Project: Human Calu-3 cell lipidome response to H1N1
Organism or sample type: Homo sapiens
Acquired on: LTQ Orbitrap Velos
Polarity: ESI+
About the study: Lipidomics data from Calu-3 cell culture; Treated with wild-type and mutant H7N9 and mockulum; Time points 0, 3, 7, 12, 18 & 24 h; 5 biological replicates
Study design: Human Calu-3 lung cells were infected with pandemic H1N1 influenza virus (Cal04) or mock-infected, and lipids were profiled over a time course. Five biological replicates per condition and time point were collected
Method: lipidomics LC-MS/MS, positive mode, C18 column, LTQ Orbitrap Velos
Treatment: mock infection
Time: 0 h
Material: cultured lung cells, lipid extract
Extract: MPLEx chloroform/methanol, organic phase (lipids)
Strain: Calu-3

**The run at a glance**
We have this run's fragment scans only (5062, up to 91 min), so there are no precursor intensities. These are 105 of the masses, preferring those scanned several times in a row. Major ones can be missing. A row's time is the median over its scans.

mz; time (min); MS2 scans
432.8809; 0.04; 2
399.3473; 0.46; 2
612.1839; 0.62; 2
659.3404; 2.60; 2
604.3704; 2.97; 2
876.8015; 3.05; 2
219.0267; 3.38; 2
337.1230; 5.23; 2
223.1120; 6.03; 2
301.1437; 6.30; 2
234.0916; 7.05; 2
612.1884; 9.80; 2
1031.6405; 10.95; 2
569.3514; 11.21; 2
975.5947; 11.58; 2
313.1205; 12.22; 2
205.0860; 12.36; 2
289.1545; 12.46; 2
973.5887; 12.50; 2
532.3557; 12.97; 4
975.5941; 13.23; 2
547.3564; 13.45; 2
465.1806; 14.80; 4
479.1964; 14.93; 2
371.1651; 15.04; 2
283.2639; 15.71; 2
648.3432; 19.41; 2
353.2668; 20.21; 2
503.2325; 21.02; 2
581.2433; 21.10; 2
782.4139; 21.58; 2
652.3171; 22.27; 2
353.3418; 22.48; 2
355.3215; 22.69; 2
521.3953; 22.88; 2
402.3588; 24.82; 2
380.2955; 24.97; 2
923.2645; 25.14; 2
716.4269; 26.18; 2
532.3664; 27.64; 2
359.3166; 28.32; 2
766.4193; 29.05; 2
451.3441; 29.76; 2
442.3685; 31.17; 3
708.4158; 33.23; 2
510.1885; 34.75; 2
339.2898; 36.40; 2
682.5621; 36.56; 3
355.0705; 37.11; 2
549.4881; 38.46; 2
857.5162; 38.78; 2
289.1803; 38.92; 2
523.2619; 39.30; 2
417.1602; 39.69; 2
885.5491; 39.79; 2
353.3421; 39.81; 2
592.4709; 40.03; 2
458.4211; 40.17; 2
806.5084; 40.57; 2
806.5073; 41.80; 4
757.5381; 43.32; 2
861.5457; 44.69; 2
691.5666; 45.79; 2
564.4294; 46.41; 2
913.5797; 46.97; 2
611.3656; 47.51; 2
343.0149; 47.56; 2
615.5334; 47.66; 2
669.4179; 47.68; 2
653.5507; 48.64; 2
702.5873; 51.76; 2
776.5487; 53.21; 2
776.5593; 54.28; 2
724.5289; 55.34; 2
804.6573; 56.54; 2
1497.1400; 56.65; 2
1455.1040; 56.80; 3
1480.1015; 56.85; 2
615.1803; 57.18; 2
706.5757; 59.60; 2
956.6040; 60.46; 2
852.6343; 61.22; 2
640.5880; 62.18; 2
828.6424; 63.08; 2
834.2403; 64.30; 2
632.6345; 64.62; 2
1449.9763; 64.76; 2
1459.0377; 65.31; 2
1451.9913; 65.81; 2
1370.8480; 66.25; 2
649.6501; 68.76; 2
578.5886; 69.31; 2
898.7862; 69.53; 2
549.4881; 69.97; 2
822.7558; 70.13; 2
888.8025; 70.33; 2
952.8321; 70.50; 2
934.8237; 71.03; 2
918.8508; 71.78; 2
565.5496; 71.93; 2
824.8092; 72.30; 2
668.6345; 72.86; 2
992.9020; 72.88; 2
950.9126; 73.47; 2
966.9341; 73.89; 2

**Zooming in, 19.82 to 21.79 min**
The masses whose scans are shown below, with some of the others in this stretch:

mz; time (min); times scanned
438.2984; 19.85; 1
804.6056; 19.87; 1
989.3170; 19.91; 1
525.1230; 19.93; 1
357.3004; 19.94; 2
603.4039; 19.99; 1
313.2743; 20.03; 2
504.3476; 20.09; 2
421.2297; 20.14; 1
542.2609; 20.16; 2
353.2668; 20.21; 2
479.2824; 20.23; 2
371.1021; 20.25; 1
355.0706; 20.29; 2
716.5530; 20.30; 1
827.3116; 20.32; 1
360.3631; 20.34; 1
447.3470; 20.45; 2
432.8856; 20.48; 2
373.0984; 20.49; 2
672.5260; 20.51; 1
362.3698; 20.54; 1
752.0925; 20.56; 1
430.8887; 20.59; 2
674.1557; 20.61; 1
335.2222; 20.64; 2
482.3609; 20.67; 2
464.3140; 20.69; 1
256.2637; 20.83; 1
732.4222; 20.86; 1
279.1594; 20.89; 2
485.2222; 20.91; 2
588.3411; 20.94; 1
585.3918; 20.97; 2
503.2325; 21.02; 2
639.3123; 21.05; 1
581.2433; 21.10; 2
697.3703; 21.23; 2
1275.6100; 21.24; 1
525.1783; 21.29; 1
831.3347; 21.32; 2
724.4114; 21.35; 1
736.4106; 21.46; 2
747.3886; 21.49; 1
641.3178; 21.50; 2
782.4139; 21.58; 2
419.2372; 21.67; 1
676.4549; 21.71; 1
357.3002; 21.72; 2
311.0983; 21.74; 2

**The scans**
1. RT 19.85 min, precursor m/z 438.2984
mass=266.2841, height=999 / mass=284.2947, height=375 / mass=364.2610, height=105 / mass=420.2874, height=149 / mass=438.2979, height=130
LPE O-16:1, C21H44NO6P, [M+H]+ (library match). (ether lysophosphatidylethanolamine).
Peaks:
438.2979 C21H45NO6P+ precursor
420.2874 C21H43NO5P+ (loss of H2O)
364.2610 C18H39NO4P+ (loss of C3H6O2)
284.2947 C18H38NO+ (loss of C3H7O5P)
266.2841 C18H36N+ (loss of C3H9O6P)

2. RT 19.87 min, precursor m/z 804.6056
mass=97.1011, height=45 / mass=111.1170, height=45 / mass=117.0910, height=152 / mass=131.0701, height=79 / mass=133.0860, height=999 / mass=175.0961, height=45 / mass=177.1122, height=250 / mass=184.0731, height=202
Tentatively CCCCCCCCCCCCCCOCCOCCOCCOCCOCCOCCOCCOCCOCCOCCOCCOCCOCCO or a related isomer (C40H82O14, [M+NH4]+). Likely class: Organooxygen compounds.
Peaks:
177.1122 C8H17O4+
175.0961 C8H15O4+
133.0860 C6H13O3+
131.0701 C6H11O3+
117.0910 C6H13O2+
111.1170 C8H15+
97.1011 C7H13+

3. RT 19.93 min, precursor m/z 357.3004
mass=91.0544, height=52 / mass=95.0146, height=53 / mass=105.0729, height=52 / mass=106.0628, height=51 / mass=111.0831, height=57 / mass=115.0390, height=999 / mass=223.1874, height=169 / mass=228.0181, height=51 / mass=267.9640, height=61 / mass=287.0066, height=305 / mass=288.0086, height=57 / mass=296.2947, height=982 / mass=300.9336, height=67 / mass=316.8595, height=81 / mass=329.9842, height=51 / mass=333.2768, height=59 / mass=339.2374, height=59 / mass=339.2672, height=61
Tentative composition C21H41O4+. A better scan would help confirm this.

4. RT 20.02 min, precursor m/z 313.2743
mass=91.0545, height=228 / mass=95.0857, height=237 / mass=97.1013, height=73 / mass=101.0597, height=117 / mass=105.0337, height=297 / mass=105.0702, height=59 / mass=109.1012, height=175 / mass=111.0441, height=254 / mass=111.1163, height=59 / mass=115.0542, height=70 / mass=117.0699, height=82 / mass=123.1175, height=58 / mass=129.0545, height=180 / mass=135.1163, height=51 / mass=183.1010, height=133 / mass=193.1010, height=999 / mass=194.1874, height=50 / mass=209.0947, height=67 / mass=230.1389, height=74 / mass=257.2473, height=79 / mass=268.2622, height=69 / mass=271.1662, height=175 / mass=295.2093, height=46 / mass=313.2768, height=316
Composition C19H37O3+; not identified further. A better scan would help confirm this.

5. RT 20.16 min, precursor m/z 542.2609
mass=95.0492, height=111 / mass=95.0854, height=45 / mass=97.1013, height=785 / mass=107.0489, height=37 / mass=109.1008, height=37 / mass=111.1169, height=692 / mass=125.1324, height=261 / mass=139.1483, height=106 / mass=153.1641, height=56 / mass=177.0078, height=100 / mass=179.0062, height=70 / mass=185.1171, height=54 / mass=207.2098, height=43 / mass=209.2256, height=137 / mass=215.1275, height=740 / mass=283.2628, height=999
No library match. Formula candidates: C26H40NO11+, score 0.78. If right, neutral C26H36O11, [M+NH4]+. If C26H40NO11+: peaks explained: 283.2628 C18H35O2+, 215.1275 C11H19O4+, 209.2256 C15H29+, 185.1171 C10H17O3+, 153.1641 C11H21+, 139.1483 C10H19+, 125.1324 C9H17+, 111.1169 C8H15+, 97.1013 C7H13+, 95.0854 C7H11+, 95.0492 C6H7O+.

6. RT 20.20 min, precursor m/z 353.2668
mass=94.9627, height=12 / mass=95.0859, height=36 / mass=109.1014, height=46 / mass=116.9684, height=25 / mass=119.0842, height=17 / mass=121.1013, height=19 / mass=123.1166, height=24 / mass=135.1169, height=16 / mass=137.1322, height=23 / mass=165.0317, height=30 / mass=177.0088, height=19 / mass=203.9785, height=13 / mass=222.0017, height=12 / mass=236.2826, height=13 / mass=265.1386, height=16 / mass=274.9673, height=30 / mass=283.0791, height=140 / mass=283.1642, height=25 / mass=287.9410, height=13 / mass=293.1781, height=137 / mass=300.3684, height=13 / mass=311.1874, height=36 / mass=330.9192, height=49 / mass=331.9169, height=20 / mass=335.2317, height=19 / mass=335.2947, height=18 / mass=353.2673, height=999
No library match. No confident formula. By mass alone: 137.1322 C10H17+, 135.1169 C10H15+, 123.1166 C9H15+, 121.1013 C9H13+, 109.1014 C8H13+, 95.0859 C7H11+.

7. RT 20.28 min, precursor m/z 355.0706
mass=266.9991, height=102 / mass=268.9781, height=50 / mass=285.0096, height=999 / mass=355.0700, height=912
Reads as siloxane background ion.

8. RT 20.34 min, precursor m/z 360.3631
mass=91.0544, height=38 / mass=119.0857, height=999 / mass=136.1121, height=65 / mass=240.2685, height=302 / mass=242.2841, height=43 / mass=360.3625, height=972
Composition C25H46N+; not identified further. Likely class: Benzene and substituted derivatives.
Peaks:
360.3625 C25H46N+ precursor
242.2841 C16H36N+ (loss of C9H10)
240.2685 C16H34N+ (loss of C9H12)
136.1121 C9H14N+
119.0857 C9H11+

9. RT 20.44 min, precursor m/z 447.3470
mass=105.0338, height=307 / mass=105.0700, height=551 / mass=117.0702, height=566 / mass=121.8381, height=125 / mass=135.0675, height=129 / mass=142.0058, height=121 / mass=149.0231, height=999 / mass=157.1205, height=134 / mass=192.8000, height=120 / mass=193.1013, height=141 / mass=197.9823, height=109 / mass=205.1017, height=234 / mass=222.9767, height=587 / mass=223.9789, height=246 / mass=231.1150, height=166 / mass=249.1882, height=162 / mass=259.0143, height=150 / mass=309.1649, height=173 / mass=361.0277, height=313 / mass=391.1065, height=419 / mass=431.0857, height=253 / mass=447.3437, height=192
Tentatively Didecyl phthalate, CCCCCCCCCCOC(=O)c1ccccc1C(=O)OCCCCCCCCCC or a related isomer (C28H46O4, [M+H]+).

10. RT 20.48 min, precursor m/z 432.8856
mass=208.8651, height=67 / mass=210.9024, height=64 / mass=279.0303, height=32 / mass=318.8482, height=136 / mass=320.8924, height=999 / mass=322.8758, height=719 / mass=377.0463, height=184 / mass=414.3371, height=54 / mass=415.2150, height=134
Reads as inorganic or metal-containing ion. A better scan would help confirm this.

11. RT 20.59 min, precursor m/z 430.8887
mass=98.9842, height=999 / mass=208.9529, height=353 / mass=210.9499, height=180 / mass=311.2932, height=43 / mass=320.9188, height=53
Reads as inorganic or metal-containing ion.

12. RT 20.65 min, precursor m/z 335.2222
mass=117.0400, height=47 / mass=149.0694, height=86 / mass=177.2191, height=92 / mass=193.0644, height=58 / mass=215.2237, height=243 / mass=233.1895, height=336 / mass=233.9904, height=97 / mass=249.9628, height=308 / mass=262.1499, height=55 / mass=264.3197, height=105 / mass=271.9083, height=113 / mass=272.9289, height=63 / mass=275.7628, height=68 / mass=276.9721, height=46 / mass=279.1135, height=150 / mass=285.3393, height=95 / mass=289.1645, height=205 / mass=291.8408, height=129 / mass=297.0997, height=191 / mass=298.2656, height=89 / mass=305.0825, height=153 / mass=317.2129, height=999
Composition C20H31O4+; not identified further.

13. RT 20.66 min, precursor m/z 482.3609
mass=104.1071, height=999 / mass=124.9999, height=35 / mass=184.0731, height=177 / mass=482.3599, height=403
Probably LPC O-16:0, C24H52NO6P, as [M+H]+.
Peaks:
482.3599 C24H53NO6P+ precursor
184.0731 C5H15NO4P+
104.1071 C5H14NO+

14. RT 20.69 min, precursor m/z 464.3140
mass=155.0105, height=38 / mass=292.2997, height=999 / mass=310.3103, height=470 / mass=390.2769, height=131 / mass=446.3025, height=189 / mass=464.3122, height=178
[M+H]+ of LPE O-18:2, C23H46NO6P.
Peaks:
464.3122 C23H47NO6P+ precursor
446.3025 C23H45NO5P+ (loss of H2O)
390.2769 C20H41NO4P+ (loss of C3H6O2)
310.3103 C20H40NO+ (loss of C3H7O5P)
292.2997 C20H38N+ (loss of C3H9O6P)

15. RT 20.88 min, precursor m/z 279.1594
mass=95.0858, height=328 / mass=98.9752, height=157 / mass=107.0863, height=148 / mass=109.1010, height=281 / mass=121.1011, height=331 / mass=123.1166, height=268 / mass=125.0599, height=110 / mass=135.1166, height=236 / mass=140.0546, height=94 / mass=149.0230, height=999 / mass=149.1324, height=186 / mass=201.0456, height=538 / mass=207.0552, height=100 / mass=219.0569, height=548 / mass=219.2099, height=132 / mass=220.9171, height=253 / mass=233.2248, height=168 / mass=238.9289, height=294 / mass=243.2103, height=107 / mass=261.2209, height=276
Likely formula C16H22O4 ([M+H]+, ion C16H23O4+). Likely class: Benzene and substituted derivatives.
Peaks:
149.1324 C11H17+ (loss of C5H6O4)
149.0230 C8H5O3+ (loss of C8H18O)
135.1166 C10H15+ (loss of C6H8O4)
125.0599 C7H9O2+ (loss of C9H14O2)
123.1166 C9H15+ (loss of C7H8O4)
121.1011 C9H13+ (loss of C7H10O4)
109.1010 C8H13+ (loss of C8H10O4)
107.0863 C8H11+ (loss of C8H12O4)
95.0858 C7H11+ (loss of C9H12O4)

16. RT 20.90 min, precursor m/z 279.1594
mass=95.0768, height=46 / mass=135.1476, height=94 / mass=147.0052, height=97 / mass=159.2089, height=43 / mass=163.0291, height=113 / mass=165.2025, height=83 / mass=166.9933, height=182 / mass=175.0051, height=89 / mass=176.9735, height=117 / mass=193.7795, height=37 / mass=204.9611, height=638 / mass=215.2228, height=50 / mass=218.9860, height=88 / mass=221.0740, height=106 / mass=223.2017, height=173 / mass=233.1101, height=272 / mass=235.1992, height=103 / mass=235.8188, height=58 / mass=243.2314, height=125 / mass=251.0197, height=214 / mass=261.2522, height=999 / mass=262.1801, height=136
Tentative composition C16H23O4+. Much of the strong signal is not assigned to this ion.

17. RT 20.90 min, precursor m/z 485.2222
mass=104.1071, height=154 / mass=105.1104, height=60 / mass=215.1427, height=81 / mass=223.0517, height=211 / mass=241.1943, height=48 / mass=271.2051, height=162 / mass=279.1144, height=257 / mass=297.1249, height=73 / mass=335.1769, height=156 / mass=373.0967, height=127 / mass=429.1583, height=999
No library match. No confident formula. Precursor loses C4H8 to 429.1583. By mass alone: 104.1071 C5H14NO+. Commonly read as 104.1071 (choline), though other structures fit.

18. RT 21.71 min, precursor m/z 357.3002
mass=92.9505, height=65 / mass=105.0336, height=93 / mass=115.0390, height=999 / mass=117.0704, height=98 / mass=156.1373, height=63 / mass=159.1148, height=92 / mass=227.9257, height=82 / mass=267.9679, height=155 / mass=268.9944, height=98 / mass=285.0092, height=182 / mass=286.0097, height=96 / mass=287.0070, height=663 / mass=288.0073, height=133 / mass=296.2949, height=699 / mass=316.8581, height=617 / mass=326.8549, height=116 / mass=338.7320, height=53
Composition C21H41O4+; not identified further. A better scan would help confirm this.

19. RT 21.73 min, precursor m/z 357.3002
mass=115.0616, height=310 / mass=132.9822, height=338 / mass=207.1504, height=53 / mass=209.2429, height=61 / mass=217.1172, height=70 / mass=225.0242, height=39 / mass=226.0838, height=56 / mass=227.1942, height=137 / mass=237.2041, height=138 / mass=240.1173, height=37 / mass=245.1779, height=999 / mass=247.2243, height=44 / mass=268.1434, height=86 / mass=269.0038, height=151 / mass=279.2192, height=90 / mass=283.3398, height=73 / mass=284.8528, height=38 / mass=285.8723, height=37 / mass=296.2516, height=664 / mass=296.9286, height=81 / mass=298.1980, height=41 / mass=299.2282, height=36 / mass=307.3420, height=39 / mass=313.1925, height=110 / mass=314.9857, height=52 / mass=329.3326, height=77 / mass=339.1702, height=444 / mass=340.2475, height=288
Composition C21H41O4+; not identified further. A better scan would help confirm this. Much of the strong signal is not assigned to this ion.

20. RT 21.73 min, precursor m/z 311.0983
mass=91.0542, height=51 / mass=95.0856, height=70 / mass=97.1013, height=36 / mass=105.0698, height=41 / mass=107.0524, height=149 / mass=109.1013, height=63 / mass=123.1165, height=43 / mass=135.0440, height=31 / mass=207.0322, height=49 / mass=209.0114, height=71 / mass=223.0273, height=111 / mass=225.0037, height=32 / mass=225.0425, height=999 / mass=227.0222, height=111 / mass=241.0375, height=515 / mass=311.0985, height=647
Reads as siloxane background ion.

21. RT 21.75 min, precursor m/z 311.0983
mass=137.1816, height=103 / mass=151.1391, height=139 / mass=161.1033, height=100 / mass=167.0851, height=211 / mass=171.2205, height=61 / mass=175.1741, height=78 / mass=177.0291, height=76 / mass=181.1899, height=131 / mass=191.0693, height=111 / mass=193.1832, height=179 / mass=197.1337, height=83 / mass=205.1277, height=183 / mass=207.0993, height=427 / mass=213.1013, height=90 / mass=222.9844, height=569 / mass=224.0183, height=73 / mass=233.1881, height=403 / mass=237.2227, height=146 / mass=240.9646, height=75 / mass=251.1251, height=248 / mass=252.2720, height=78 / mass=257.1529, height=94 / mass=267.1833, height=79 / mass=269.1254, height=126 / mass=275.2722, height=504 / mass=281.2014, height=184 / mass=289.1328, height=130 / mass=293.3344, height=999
Reads as siloxane background ion. A better scan would help confirm this.

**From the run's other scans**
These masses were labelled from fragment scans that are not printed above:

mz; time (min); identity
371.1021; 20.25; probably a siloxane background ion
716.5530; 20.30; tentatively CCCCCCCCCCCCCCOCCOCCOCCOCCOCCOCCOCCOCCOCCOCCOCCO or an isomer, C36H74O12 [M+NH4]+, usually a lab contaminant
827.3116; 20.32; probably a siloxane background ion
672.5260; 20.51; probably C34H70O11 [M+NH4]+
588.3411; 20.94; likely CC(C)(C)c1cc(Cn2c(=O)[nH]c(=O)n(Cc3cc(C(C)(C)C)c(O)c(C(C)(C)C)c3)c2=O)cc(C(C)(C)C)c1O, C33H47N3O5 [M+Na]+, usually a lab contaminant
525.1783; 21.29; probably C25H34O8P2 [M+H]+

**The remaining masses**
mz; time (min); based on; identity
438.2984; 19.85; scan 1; putatively LPE O-16:1, C21H44NO6P [M+H]+
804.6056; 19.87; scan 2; tentatively CCCCCCCCCCCCCCOCCOCCOCCOCCOCCOCCOCCOCCOCCOCCOCCOCCOCCO or an isomer, C40H82O14 [M+NH4]+, usually a lab contaminant
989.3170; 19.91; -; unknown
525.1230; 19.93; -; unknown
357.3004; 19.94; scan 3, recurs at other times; tentatively C21H41O4+ (perhaps background, or a peak's tail)
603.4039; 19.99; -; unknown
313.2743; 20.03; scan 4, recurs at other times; probably C19H37O3+ (perhaps background, or a peak's tail)
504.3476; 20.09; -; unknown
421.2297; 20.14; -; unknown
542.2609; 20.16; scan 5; unknown
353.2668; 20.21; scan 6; unknown
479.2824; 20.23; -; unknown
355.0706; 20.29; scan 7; probably a siloxane background ion
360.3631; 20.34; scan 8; C25H46N+
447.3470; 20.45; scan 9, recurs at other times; tentatively Didecyl phthalate or an isomer, C28H46O4 [M+H]+, usually a lab contaminant (perhaps background, or a peak's tail)
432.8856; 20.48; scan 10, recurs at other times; probably an inorganic or metal-containing ion (perhaps background, or a peak's tail)
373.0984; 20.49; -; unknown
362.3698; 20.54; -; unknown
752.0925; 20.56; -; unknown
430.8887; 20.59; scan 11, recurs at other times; probably an inorganic or metal-containing ion (perhaps background, or a peak's tail)
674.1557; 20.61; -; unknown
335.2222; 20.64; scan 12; probably C20H31O4+
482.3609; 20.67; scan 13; likely LPC O-16:0, C24H52NO6P [M+H]+
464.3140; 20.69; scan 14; LPE O-18:2, C23H46NO6P [M+H]+
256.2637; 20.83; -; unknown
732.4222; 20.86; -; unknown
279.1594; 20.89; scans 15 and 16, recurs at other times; probably C16H22O4 [M+H]+ (perhaps background, or a peak's tail)
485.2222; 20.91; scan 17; unknown
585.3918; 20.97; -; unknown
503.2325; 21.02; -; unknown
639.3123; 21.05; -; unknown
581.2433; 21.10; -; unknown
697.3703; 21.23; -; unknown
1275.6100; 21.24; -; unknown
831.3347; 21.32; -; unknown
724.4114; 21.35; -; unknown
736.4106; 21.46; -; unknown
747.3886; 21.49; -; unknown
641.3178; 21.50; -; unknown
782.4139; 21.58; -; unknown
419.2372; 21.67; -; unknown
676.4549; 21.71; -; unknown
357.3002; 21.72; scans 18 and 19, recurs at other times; probably C21H41O4+ (perhaps background, or a peak's tail)
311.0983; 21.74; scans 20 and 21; probably a siloxane background ion